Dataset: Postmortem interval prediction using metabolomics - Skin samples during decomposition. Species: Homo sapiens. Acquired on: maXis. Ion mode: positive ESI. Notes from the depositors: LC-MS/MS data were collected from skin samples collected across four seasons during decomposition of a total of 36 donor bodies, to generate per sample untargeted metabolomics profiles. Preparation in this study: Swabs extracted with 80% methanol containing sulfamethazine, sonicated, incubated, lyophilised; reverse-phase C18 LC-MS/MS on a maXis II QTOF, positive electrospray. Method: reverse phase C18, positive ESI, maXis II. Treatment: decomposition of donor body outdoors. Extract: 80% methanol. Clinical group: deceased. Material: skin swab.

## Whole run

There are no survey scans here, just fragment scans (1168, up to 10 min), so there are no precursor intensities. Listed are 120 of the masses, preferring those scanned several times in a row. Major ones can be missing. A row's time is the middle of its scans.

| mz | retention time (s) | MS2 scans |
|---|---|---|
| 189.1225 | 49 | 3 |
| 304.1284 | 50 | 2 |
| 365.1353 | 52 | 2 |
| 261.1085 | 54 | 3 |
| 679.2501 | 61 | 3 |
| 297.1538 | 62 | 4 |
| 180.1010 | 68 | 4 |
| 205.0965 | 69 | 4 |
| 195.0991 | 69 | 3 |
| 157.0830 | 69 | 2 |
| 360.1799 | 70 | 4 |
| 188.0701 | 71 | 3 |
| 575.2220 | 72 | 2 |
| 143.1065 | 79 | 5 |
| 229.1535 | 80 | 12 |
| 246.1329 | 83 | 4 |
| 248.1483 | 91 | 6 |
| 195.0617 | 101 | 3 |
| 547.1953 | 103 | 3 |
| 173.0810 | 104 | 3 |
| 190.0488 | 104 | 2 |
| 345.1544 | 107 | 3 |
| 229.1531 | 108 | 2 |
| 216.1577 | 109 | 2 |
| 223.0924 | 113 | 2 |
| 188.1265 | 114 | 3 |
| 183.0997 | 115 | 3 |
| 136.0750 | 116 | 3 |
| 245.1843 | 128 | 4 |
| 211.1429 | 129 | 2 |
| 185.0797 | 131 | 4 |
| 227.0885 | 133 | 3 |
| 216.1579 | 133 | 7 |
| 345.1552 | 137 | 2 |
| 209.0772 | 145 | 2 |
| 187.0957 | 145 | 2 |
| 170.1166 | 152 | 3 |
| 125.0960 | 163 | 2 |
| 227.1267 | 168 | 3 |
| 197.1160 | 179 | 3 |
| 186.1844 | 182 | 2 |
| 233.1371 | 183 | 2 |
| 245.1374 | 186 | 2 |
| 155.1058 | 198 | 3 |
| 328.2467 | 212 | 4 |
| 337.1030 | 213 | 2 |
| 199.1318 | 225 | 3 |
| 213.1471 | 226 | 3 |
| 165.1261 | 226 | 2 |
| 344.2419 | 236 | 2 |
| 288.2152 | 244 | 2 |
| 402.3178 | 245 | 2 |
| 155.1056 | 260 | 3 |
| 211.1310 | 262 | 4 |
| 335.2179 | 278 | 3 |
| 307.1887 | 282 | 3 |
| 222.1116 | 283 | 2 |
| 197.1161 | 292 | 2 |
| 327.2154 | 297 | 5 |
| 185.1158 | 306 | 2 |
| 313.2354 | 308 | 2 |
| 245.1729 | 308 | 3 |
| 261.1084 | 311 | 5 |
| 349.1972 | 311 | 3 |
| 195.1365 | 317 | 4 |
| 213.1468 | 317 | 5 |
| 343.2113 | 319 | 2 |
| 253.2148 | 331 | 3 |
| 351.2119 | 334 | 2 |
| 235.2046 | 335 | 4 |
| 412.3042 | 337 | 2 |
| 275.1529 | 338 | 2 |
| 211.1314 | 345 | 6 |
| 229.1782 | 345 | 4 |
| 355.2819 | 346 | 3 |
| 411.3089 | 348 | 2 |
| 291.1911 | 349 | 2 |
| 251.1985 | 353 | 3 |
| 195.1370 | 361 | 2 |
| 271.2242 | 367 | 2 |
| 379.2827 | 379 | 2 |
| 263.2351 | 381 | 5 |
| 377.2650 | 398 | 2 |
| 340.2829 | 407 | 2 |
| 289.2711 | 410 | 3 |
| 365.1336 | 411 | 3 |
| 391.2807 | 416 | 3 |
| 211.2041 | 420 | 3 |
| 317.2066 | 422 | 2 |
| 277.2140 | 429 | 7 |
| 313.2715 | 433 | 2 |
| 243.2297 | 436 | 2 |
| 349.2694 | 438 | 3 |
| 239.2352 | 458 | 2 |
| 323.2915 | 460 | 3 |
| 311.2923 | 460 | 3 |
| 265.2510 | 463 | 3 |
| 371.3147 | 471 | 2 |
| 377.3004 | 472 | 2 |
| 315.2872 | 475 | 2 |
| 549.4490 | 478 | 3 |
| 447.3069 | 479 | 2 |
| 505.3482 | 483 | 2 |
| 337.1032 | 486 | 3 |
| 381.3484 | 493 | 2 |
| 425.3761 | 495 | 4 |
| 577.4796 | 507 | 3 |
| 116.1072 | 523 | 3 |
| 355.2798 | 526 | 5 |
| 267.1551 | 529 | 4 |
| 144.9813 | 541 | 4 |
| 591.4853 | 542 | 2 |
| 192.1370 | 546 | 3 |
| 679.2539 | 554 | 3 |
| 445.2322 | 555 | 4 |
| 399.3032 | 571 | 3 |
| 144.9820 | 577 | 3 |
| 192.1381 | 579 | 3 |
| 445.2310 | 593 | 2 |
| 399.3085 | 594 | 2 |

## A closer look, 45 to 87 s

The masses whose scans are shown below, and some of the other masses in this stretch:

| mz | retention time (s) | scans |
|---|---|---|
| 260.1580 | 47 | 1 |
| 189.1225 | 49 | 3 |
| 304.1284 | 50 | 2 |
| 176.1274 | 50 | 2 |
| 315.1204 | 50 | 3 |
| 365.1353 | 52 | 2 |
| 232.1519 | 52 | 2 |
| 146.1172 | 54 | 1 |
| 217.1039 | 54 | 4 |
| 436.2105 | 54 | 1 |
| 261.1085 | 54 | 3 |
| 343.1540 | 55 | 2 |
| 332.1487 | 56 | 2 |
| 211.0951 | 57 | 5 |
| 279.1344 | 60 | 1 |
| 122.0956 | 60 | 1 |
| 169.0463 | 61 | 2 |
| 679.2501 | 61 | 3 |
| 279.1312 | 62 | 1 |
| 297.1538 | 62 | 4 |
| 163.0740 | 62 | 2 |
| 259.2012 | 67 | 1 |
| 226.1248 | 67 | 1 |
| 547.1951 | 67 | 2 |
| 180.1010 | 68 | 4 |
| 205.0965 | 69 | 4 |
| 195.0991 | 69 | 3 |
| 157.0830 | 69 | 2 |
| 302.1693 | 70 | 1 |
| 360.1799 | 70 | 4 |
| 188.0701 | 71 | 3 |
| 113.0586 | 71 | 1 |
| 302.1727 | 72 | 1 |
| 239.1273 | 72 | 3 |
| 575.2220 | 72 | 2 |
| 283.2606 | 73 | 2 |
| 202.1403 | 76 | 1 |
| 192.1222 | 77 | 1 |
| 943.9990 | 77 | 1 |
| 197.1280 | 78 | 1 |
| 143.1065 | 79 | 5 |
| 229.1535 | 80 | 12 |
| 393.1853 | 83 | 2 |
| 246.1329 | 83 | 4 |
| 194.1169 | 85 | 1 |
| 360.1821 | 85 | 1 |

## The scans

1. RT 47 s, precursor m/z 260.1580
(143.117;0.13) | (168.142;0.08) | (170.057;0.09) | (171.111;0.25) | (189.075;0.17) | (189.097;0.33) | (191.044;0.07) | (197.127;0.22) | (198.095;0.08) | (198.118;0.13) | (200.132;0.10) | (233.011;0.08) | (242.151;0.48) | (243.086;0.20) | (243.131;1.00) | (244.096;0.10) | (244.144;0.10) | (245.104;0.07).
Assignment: Neutral losses: NH3 to 243.131.

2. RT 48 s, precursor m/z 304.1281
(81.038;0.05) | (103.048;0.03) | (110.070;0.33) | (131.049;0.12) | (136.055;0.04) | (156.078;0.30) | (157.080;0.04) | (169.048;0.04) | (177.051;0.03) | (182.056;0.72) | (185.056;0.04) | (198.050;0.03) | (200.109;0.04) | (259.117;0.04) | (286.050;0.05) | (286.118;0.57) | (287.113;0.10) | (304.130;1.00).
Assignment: Ion C15H18N3O4+, likely [M+H]+ of C15H17N3O4; structure open. Confidence 0.93. Class: Carboxylic acids and derivatives.
Chance of each structure for C15H17N3O4 [M+H]+: O=C(CC(O)c1ccccc1)NC(Cc1cnc[nH]1)C(=O)O (in silico), p=0.17 | not listed, p=0.83
Peak assignments: 304.130 = precursor | 286.118 = C15H16N3O3+ (loss of H2O) | 200.109 = C13H14NO+ (loss of C2H4N2O3) | 198.050 = C7H8N3O4+ (loss of C8H10) | 185.056 = C7H9N2O4+ (loss of C8H9N) | 182.056 = C7H8N3O3+ (loss of C8H10O) | 156.078 = C6H10N3O2+ (loss of C9H8O2) | 131.049 = C9H7O+ (loss of C6H11N3O3) | 110.070 = C5H8N3+ (loss of C10H10O4)

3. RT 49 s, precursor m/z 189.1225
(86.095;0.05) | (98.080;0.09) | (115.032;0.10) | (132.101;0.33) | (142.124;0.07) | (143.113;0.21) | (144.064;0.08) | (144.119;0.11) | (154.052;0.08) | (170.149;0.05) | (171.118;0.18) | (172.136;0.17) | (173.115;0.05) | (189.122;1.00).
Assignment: Ion C8H17N2O3+, likely [M+H]+ of C8H16N2O3; structure open.

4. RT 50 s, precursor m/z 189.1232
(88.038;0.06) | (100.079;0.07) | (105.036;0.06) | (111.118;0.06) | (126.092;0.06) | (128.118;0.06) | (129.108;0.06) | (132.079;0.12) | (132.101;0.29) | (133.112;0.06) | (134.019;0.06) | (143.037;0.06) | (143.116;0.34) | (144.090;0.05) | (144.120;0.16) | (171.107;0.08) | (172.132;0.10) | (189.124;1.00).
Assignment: Ion C8H17N2O3+, likely [M+H]+ of C8H16N2O3; structure open.

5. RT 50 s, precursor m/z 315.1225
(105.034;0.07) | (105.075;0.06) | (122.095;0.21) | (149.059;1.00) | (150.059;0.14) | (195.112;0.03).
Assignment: Likely Diethylene glycol dibenzoate, O=C(OCCOCCOC(=O)c1ccccc1)c1ccccc1 (C18H18O5, [M+H]+). A better scan would help confirm this. Confidence 0.87.
Chance of each structure for C18H18O5 [M+H]+: Diethylene glycol dibenzoate, O=C(OCCOCCOC(=O)c1ccccc1)c1ccccc1, p=0.87 | not listed, p=0.13
Peak assignments: 149.059 = C9H9O2+ (loss of C9H10O3) | 105.034 = C7H5O+ benzoyl

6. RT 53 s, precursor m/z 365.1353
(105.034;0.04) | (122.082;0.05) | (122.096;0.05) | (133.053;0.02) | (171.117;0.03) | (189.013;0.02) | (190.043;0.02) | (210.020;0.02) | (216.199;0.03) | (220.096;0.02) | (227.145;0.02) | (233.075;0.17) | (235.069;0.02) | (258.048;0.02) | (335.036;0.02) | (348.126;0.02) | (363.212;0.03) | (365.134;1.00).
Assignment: Ion formula probably C20H22NaO5+. Another ion of the same compound would help confirm this.

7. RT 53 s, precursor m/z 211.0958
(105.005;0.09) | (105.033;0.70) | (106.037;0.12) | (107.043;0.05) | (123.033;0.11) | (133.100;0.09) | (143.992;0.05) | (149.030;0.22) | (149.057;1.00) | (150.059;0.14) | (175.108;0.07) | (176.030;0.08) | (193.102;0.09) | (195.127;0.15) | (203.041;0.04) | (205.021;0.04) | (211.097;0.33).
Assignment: Ion formula C11H15O4+; adduct and structure open. A better scan would help confirm this. Some main peaks are unassigned, so the spectrum may be mixed.

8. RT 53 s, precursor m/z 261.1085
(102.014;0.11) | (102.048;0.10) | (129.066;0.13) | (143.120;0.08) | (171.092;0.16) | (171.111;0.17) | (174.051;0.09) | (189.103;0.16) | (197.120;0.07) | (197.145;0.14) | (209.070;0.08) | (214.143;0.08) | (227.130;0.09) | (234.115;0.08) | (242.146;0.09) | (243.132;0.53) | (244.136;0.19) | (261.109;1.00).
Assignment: Neutral losses: C5H8O4 to 129.066. Low-mass fragments fit 143.120 C7H15N2O+.

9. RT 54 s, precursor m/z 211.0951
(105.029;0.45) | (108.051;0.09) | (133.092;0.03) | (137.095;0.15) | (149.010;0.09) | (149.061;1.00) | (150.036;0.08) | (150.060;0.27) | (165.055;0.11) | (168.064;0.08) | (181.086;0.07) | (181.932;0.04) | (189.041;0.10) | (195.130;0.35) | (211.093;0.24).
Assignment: Likely 2-(2-Hydroxyethoxy)ethyl benzoate, O=C(OCCOCCO)c1ccccc1 (C11H14O4, [M+H]+). Confidence 0.74. Class: Benzene and substituted derivatives. A better scan would help confirm this.
Chance of each structure for C11H14O4 [M+H]+: 2-(2-Hydroxyethoxy)ethyl benzoate, O=C(OCCOCCO)c1ccccc1, p=0.74 | not listed, p=0.26
Peak assignments: 181.086 = C10H13O3+ (loss of CH2O) | 165.055 = C9H9O3+ (loss of C2H6O) | 149.061 = C9H9O2+ (loss of C2H6O2) | 137.095 = C9H13O+ (loss of C2H2O3)

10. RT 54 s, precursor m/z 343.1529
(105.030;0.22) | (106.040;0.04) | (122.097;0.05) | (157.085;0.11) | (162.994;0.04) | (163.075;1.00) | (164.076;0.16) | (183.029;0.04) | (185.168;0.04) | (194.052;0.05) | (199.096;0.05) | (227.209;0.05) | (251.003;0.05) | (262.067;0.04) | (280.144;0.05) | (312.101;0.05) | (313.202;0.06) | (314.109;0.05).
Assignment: Likely Di(propylene glycol) dibenzoate, CC(COCC(C)OC(=O)c1ccccc1)OC(=O)c1ccccc1 (C20H22O5, [M+H]+). A better scan would help confirm this. Confidence 0.79.
Chance of each structure for C20H22O5 [M+H]+: Di(propylene glycol) dibenzoate, CC(COCC(C)OC(=O)c1ccccc1)OC(=O)c1ccccc1, p=0.79 | 2-(2-benzoyloxypropoxy)propyl benzoate, CC(COC(=O)c1ccccc1)OCC(C)OC(=O)c1ccccc1, p=0.04 | not listed, p=0.17
Peak assignments: 199.096 = C10H15O4+ (loss of C10H8O) | 183.029 = C8H7O5+ (loss of C12H16) | 163.075 = C10H11O2+ (loss of C10H12O3) | 157.085 = C8H13O3+ (loss of C12H10O2)

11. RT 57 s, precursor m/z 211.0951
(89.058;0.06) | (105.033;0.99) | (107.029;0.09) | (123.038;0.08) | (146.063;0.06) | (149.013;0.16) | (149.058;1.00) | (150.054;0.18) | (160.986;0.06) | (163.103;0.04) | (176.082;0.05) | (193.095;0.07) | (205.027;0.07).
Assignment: Ion formula C11H15O4+; adduct and structure open. A better scan would help confirm this.

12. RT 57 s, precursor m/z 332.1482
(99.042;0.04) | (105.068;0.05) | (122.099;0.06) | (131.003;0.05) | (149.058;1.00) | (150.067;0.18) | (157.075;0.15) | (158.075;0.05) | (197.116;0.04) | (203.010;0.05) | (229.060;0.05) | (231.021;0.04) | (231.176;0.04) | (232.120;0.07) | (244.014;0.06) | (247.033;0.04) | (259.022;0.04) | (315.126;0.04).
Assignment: Ion formula probably C18H22NO5+. Confidence 0.54.
Peak assignments: 232.120 = C10H18NO5+ (loss of C8H4) | 149.058 = C9H9O2+ (loss of C9H13NO3) | 105.068 = C8H9+

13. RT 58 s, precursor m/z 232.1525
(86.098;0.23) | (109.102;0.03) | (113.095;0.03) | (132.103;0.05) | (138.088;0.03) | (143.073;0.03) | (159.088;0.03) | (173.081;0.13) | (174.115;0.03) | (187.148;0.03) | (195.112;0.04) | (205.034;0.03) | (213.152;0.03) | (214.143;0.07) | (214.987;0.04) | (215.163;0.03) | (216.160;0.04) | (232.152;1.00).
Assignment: Ion formula C11H22NO4+; adduct and structure open. A better scan would help confirm this. Confidence 0.91.
Peak assignments: 232.152 = precursor | 214.143 = C11H20NO3+ (loss of H2O) | 173.081 = C8H13O4+ (loss of C3H9N) | 132.103 = C6H14NO2+ (loss of C5H8O2) | 113.095 = C7H13O+ (loss of C4H9NO3) | 109.102 = C8H13+ (loss of C3H9NO4) | 86.098 = C5H12N+ (loss of C6H10O4)

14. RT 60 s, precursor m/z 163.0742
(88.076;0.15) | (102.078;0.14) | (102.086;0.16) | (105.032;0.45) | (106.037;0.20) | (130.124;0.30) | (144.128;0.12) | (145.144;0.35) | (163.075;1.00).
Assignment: Ion formula C10H11O2+; adduct and structure open. A better scan would help confirm this.

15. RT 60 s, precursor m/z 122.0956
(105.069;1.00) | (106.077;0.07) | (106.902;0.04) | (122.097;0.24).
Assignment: Ion formula C8H12N+; adduct and structure open. Confidence 0.97.
Peak assignments: 122.097 = precursor | 105.069 = C8H9+ (loss of NH3)

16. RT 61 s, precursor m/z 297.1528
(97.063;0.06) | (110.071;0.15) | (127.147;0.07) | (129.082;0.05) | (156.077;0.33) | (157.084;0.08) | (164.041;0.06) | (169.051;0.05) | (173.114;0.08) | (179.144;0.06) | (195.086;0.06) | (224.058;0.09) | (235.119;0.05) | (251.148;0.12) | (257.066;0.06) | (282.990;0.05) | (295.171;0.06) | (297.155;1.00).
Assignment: Neutral losses: CH2O2 to 251.148. Low-mass fragments fit 127.147 C9H19+.

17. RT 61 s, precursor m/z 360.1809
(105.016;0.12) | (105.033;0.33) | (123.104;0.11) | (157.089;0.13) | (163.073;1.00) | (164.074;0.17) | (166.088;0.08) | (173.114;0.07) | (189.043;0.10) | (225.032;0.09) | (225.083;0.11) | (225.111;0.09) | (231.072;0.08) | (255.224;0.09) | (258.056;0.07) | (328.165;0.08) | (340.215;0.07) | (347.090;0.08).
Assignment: Ion formula C20H26NO5+; adduct and structure open. A better scan would help confirm this. Some main peaks are unassigned, so the spectrum may be mixed.

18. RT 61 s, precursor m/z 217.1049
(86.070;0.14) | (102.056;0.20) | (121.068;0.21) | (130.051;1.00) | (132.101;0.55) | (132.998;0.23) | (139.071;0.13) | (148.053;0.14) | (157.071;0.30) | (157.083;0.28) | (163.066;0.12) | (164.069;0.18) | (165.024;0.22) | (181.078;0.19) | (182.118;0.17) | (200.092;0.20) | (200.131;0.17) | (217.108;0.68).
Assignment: Neutral losses: C2H4O2 to 157.083. Low-mass fragments fit 86.070 C3H8N3+.

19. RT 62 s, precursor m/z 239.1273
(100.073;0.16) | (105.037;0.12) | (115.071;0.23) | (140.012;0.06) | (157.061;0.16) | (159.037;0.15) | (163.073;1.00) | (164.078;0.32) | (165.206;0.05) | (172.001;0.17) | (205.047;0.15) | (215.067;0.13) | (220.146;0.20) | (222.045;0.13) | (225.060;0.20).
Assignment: Ion formula C13H19O4+; adduct and structure open. A better scan would help confirm this. Some main peaks are unassigned, so the spectrum may be mixed.

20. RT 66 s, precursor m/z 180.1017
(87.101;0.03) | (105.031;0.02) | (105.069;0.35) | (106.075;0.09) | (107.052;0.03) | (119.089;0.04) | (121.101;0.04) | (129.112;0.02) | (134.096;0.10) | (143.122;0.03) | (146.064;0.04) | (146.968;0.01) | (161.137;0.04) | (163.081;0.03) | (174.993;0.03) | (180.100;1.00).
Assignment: Ion C10H14NO2+, likely [M+H]+ of C10H13NO2; structure open. Confidence 0.99.
Chance of each structure for C10H13NO2 [M+H]+: 2-(2-phenylethylamino)acetic acid, O=C(O)CNCCc1ccccc1, p=0.38 | not listed, p=0.62
Peak assignments: 134.096 = C9H12N+ (loss of CH2O2) | 121.101 = C9H13+ (loss of CHNO2) | 105.069 = C8H9+ (loss of C2H5NO2)

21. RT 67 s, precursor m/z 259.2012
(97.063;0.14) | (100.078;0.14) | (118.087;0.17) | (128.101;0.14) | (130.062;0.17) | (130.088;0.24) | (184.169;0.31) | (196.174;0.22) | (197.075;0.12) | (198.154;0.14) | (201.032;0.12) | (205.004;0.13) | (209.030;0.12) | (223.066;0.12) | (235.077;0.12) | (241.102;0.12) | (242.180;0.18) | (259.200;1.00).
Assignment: Neutral losses: C2H5NO2 to 184.169. Low-mass fragments fit 118.087 C5H12NO2+.

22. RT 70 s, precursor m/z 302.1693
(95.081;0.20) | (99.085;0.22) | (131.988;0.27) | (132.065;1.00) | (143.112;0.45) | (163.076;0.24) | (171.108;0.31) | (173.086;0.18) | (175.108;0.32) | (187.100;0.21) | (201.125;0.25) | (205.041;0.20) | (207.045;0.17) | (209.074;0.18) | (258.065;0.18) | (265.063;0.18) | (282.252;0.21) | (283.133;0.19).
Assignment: Low-mass fragments fit 132.065 C5H10NO3+.

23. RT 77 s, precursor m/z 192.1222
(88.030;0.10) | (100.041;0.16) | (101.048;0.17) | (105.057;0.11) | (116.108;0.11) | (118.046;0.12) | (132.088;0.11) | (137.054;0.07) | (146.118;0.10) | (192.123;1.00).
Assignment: Ion formula probably C8H18NO4+. Confidence 0.65.
Peak assignments: 192.123 = precursor | 146.118 = C7H16NO2+ (loss of CH2O2) | 116.108 = C6H14NO+ (loss of C2H4O3) | 100.041 = C4H6NO2+

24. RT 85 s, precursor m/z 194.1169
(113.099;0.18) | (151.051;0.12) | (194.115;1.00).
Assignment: Ion formula probably C9H17NNaO2+. Another ion of the same compound would help confirm this.

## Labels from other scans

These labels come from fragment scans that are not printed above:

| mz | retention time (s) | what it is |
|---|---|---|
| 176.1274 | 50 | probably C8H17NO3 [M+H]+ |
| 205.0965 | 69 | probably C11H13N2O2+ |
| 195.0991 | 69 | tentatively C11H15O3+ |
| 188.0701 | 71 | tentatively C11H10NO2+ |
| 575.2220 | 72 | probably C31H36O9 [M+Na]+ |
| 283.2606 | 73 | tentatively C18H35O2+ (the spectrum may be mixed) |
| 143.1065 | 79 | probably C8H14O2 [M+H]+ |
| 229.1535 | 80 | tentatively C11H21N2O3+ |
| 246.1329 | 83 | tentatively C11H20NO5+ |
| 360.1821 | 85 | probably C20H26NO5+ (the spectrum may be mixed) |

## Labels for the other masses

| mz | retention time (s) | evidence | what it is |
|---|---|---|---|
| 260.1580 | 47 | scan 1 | unlabelled |
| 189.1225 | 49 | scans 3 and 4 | probably C8H16N2O3 [M+H]+ |
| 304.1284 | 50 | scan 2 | probably C15H17N3O4 [M+H]+ |
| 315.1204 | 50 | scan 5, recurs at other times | likely Diethylene glycol dibenzoate, C18H18O5 [M+H]+, usually a lab contaminant (perhaps background, or a peak's tail) |
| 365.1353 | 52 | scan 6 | tentatively C20H22NaO5+ |
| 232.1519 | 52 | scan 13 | probably C11H22NO4+ |
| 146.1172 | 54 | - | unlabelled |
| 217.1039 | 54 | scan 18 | unlabelled |
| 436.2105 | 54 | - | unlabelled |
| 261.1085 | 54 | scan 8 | unlabelled |
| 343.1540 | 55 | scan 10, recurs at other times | likely Di(propylene glycol) dibenzoate, C20H22O5 [M+H]+, usually a lab contaminant (perhaps background, or a peak's tail) |
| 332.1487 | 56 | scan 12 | tentatively C18H22NO5+ |
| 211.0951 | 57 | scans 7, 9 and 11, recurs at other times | likely 2-(2-Hydroxyethoxy)ethyl benzoate, C11H14O4 [M+H]+, usually a lab contaminant (perhaps background, or a peak's tail) |
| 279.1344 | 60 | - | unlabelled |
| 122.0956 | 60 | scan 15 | C8H12N+ |
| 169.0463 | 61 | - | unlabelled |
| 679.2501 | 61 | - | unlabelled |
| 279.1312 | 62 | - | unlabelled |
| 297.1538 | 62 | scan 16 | unlabelled |
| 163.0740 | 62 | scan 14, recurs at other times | probably C10H11O2+ (perhaps background, or a peak's tail) |
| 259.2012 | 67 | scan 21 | unlabelled |
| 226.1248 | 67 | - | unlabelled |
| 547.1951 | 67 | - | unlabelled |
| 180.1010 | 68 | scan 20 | probably C10H13NO2 [M+H]+ |
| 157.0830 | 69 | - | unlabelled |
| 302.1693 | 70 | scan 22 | unlabelled |
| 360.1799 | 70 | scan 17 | probably C20H26NO5+ (the spectrum may be mixed) |
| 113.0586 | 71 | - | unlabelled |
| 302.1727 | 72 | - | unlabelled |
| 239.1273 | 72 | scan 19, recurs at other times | probably C13H19O4+ (the spectrum may be mixed) (perhaps background, or a peak's tail) |
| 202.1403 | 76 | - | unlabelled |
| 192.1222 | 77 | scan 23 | tentatively C8H18NO4+ |
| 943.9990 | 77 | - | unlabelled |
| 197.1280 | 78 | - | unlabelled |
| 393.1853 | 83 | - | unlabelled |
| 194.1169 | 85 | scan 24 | tentatively C9H17NNaO2+ |